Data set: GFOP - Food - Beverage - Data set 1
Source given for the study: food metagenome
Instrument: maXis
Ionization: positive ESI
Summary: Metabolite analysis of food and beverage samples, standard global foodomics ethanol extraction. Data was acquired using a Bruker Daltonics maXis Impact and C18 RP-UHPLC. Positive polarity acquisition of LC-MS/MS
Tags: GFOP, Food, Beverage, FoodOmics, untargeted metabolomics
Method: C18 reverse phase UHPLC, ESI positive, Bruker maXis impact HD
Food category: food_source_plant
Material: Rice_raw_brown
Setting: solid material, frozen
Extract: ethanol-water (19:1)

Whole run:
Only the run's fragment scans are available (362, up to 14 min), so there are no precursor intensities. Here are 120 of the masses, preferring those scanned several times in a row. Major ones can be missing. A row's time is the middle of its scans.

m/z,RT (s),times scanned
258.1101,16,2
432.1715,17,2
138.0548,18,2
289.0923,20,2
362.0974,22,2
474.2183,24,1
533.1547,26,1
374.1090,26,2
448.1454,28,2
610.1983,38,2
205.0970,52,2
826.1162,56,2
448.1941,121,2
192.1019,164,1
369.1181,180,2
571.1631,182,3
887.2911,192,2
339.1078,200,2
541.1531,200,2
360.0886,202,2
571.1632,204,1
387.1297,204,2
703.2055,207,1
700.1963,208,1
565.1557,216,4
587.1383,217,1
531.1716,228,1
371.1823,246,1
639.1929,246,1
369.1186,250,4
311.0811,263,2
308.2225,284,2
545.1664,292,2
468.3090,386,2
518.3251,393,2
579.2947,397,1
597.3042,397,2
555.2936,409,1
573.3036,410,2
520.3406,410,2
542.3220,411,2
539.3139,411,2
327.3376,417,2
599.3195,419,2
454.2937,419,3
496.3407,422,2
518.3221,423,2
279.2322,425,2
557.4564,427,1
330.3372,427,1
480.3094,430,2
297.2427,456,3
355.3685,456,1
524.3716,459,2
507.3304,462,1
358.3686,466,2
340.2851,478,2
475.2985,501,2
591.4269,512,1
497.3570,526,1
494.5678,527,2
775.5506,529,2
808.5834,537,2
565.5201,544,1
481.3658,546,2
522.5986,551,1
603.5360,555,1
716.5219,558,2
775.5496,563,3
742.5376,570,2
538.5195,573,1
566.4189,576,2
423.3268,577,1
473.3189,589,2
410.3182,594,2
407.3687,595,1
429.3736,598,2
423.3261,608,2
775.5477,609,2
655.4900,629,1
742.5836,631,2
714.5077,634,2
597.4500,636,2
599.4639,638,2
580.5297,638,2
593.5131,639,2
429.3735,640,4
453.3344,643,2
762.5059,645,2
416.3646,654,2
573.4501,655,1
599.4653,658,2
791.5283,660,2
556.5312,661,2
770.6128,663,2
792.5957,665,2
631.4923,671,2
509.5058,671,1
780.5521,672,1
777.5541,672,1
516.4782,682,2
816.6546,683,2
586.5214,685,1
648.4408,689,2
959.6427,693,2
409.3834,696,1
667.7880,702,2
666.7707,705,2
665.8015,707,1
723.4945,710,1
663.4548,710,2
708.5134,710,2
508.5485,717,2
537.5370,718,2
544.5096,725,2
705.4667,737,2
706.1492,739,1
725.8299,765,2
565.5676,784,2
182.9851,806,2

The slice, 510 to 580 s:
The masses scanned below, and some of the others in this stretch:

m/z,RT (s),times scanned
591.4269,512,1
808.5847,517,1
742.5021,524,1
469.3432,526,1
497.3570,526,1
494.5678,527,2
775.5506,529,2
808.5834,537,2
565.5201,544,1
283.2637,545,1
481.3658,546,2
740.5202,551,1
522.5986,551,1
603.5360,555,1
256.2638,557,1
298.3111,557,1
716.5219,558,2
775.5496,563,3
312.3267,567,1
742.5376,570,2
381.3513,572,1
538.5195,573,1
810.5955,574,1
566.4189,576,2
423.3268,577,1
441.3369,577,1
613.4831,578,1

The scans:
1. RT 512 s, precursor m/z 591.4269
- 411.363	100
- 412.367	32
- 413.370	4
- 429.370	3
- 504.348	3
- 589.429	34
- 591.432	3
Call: Likely formula C35H58O7 ([M+H]+, ion C35H59O7+).
Peaks: 411.363 = C29H47O+ loss of C6H12O6
Candidates for C35H58O7 [M+H]+, with the chance of each: 0.47 CCC(CCC(C)C1CCC2C3C(=O)C=C4CC(OC5OC(CO)C(O)C(O)C5O)CCC4(C)C3CCC12C)C(C)C; 0.53 something else

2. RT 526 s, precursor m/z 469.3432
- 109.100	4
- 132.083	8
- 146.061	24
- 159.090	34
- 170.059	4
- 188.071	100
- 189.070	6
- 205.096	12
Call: The ion is C29H45N2O3+.
Peaks: 189.070 = C15H9+; 188.071 = C11H10NO2+; 146.061 = C9H8NO+

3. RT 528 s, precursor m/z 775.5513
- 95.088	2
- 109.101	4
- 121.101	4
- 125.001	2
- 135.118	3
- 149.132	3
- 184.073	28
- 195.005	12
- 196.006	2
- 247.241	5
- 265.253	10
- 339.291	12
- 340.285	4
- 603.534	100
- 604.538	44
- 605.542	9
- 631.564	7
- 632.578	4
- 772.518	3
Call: Likely formula C42H79O10P ([M+H]+, ion C42H80O10P+).
Peaks: 603.534 = C39H71O4+ loss of C3H9O6P; 339.291 = C21H39O3+; 265.253 = C18H33O+; 195.005 = C5H8O6P+; 121.101 = C9H13+

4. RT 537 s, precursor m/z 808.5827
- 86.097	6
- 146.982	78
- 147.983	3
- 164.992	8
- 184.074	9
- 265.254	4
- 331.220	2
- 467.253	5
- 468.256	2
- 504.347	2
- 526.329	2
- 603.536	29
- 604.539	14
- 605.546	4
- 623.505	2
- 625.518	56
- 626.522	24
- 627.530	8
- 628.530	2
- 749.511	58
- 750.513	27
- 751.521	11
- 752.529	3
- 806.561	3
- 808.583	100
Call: Likely formula C44H84NO8P ([M+Na]+, ion C44H84NNaO8P+).
Peaks: 808.583 = precursor; 749.511 = C41H75NaO8P+ loss of C3H9N; 603.536 = C39H71O4+; 467.253 = C23H41NaO6P+; 265.254 = C18H33O+; 164.992 = C2H7NaO5P+; 146.982 = C2H5NaO4P+; 86.097 = C5H12N+

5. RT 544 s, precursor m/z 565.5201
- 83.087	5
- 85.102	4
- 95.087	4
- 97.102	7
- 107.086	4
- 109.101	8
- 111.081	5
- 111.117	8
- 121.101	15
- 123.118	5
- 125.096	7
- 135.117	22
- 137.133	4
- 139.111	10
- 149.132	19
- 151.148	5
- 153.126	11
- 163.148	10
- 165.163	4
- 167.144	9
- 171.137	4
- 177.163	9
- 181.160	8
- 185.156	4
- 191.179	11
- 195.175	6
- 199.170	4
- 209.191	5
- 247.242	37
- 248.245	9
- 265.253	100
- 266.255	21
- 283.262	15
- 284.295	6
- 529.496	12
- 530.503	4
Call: The ion is C36H69O4+. Class: Fatty Acyls.
Peaks: 283.262 = C18H35O2+; 265.253 = C18H33O+; 247.242 = C18H31+; 209.191 = C14H25O+; 199.170 = C12H23O2+; 195.175 = C13H23O+; 191.179 = C14H23+; 167.144 = C11H19O+; 165.163 = C12H21+; 163.148 = C12H19+; 151.148 = C11H19+; 137.133 = C10H17+; 135.117 = C10H15+; 125.096 = C8H13O+; 123.118 = C9H15+; 121.101 = C9H13+; 111.117 = C8H15+; 111.081 = C7H11O+; 109.101 = C8H13+; 107.086 = C8H11+; 85.102 = C6H13+

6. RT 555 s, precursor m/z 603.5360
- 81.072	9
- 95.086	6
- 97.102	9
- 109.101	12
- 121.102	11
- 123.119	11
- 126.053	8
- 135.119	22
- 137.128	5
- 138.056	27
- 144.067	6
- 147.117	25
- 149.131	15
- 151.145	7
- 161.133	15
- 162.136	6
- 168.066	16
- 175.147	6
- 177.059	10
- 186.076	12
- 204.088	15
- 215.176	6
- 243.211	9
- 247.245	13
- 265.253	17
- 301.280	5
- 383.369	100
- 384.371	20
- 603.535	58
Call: The ion is C39H71O4+.
Peaks: 603.535 = precursor; 383.369 = C28H47+; 265.253 = C18H33O+; 243.211 = C18H27+; 161.133 = C12H17+; 147.117 = C11H15+; 121.102 = C9H13+; 109.101 = C8H13+; 97.102 = C7H13+; 95.086 = C7H11+

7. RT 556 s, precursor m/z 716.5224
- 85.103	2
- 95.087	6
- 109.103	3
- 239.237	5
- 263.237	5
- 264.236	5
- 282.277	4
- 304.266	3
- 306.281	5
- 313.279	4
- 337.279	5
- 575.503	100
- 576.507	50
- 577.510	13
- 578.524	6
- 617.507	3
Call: Lipid: PE 34:2 (C39H74NO8P, [M+H]+).
Peaks: 575.503 = C37H67O4+ loss of C2H8NO4P; 306.281 = C20H36NO+; 263.237 = C18H31O+; 239.237 = C16H31O+; 95.087 = C7H11+

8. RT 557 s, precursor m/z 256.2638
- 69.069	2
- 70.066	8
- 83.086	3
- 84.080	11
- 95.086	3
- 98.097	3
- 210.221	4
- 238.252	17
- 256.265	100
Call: Likely formula C16H33NO ([M+H]+, ion C16H34NO+).
Peaks: 256.265 = precursor; 98.097 = C6H12N+ loss of C10H22O; 95.086 = C7H11+; 84.080 = C5H10N+ loss of C11H24O; 83.086 = C6H11+ loss of C10H23NO; 70.066 = C4H8N+ loss of C12H26O; 69.069 = C5H9+ loss of C11H25NO

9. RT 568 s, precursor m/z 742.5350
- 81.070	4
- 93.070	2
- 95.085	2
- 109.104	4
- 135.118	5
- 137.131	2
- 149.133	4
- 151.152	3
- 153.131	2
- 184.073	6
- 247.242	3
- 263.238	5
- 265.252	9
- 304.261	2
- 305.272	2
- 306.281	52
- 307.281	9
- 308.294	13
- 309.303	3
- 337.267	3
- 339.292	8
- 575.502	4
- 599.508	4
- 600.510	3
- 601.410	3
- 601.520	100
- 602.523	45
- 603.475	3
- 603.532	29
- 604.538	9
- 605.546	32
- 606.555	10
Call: The ion is C41H77NO8P+. Class: Glycerophospholipids.
Peaks: 601.520 = C39H69O4+ loss of C2H8NO4P; 339.292 = C21H39O3+; 306.281 = C20H36NO+; 265.252 = C18H33O+; 263.238 = C18H31O+

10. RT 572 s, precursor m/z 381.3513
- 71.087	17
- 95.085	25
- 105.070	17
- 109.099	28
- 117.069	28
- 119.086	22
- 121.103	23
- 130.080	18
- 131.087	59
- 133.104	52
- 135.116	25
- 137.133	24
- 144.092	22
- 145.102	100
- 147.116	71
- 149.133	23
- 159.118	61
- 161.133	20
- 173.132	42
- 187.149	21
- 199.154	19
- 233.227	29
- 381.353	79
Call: Likely formula C28H48O2 ([M+H-2H2O]+, ion C28H45+). Class: Steroids and steroid derivatives. This scan alone may not settle the call.
Peaks: 381.353 = precursor; 233.227 = C17H29+ loss of C11H16; 187.149 = C14H19+ loss of C14H26; 161.133 = C12H17+; 149.133 = C11H17+; 147.116 = C11H15+; 145.102 = C11H13+; 137.133 = C10H17+; 135.116 = C10H15+; 119.086 = C9H11+; 105.070 = C8H9+; 95.085 = C7H11+

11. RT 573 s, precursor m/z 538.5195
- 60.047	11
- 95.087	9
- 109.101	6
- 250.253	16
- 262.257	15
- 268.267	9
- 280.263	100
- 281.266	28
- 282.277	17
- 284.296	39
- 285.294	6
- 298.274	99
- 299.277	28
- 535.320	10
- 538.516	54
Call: Tentative formulas, best first: C34H68NO3+, score 0.80. If right, neutral C34H67NO3, [M+H]+. If C34H68NO3+: assigned product ions: 298.274 C18H36NO2+, 284.296 C18H38NO+, 280.263 C18H34NO+, 250.253 C17H32N+, 109.101 C8H13+. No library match.

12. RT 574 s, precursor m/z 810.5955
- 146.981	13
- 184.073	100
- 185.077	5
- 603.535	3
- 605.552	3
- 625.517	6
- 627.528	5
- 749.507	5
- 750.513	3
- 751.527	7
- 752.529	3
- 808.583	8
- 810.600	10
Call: Best ion formula, uncertain: C44H86NNaO8P+. This scan alone may not settle the call.
Peaks: 810.600 = precursor; 751.527 = C41H77NaO8P+ loss of C3H9N; 146.981 = C2H5NaO4P+

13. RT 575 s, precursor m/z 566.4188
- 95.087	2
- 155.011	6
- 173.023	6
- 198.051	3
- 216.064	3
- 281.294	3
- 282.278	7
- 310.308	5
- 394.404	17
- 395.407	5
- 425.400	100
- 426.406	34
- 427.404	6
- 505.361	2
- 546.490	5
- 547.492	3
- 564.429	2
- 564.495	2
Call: Level 3: LPE 24:0 | C29H60NO7P | [M+H]+.
Peaks: 425.400 = C27H53O3+ loss of C2H8NO4P; 394.404 = C26H52NO+ loss of C3H9O6P; 282.278 = C18H36NO+; 155.011 = C3H8O5P+

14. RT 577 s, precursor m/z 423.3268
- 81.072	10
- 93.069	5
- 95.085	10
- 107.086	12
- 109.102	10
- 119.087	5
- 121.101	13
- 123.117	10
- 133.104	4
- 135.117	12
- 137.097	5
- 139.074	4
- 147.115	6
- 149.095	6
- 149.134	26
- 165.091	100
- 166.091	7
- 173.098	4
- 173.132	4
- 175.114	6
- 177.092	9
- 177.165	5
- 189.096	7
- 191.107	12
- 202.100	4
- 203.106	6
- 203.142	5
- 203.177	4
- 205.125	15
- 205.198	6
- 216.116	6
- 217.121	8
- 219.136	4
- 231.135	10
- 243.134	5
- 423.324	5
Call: The ion is C29H43O2+.
Peaks: 423.324 = precursor; 191.107 = C12H15O2+; 177.165 = C13H21+; 177.092 = C11H13O2+; 173.132 = C13H17+; 165.091 = C10H13O2+; 149.134 = C11H17+; 137.097 = C9H13O+; 135.117 = C10H15+; 123.117 = C9H15+; 121.101 = C9H13+; 109.102 = C8H13+; 107.086 = C8H11+; 95.085 = C7H11+; 93.069 = C7H9+

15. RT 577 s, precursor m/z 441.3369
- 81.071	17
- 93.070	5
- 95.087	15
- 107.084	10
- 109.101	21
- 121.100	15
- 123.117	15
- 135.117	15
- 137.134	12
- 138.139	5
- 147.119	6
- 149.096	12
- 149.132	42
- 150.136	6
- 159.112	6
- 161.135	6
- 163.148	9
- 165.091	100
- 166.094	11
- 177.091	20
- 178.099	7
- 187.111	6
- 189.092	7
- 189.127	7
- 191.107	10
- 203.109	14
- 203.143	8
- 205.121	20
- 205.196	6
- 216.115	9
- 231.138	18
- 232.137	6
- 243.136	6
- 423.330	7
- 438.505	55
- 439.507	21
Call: Likely formula C29H44O3 ([M+H]+, ion C29H45O3+). Class: Prenol lipids.
Peaks: 231.138 = C15H19O2+; 205.196 = C15H25+; 203.143 = C14H19O+; 191.107 = C12H15O2+; 189.092 = C12H13O2+; 177.091 = C11H13O2+; 165.091 = C10H13O2+; 163.148 = C12H19+; 149.132 = C11H17+; 149.096 = C10H13O+; 135.117 = C10H15+; 123.117 = C9H15+; 109.101 = C8H13+; 95.087 = C7H11+; 93.070 = C7H9+; 81.071 = C6H9+
Candidates for C29H44O3 [M+H]+, with the chance of each: 0.47 Vatiquinone, CC(C)=CCCC(C)=CCCC(C)=CCCC(C)(O)CCC1=C(C)C(=O)C(C)=C(C)C1=O; 0.08 13'-hydroxy-alpha-tocotrienol, CC(=CCCC(C)=CCCC(C)=CCCC1(C)CCc2c(C)c(O)c(C)c(C)c2O1)CO; 0.05 CC(C)=CCCC(C)=CCCC(C)=CCCC1(C)CCc2c(CO)c(O)c(C)c(C)c2O1; 0.40 something else

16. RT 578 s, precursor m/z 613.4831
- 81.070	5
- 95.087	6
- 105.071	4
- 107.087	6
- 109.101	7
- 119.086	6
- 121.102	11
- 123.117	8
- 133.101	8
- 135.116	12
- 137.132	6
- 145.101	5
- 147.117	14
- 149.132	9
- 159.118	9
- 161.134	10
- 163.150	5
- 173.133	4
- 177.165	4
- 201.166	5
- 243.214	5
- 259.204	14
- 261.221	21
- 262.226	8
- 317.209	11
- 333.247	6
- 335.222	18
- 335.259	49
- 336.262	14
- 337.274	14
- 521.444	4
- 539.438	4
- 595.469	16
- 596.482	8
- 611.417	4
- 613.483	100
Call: Likely formula C39H64O5 ([M+H]+, ion C39H65O5+).
Peaks: 613.483 = precursor; 596.482 = C39H64O4+•; 337.274 = C21H37O3+; 335.259 = C21H35O3+; 335.222 = C20H31O4+; 261.221 = C18H29O+; 177.165 = C13H21+; 173.133 = C13H17+; 159.118 = C12H15+; 149.132 = C11H17+; 147.117 = C11H15+; 145.101 = C11H13+; 137.132 = C10H17+; 135.116 = C10H15+; 133.101 = C10H13+; 123.117 = C9H15+; 121.102 = C9H13+; 119.086 = C9H11+; 109.101 = C8H13+; 105.071 = C8H9+; 95.087 = C7H11+; 81.070 = C6H9+

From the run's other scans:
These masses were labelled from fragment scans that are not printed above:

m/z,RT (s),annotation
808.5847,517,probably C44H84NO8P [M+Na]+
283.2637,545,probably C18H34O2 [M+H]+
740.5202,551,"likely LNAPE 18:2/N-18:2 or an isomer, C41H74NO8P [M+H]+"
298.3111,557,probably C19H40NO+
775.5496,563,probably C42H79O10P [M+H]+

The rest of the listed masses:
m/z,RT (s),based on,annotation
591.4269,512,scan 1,probably C35H58O7 [M+H]+
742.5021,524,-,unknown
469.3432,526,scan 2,C29H45N2O3+
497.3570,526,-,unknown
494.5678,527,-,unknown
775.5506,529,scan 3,probably C42H79O10P [M+H]+
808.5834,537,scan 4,probably C44H84NO8P [M+Na]+
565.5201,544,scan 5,C36H69O4+
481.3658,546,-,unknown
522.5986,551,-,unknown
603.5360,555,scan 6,C39H71O4+
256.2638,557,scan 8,probably C16H33NO [M+H]+
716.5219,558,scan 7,"PE 34:2, C39H74NO8P [M+H]+"
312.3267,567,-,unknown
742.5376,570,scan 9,C41H77NO8P+
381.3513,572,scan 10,probably C28H48O2 [M+H-2H2O]+
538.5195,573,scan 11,unknown
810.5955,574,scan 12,tentatively C44H86NNaO8P+
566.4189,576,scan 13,"LPE 24:0, C29H60NO7P [M+H]+"
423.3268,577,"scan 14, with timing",probably [M+H-H2O]+ of the molecule that gives 441.3369 (C29H44O3)
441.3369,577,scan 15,probably C29H44O3 [M+H]+
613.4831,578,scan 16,probably C39H64O5 [M+H]+

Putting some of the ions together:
- At 577 s, 2 masses probably come from one molecule, C29H44O3: 441.3369 [M+H]+ and 423.3268 [M+H-H2O]+.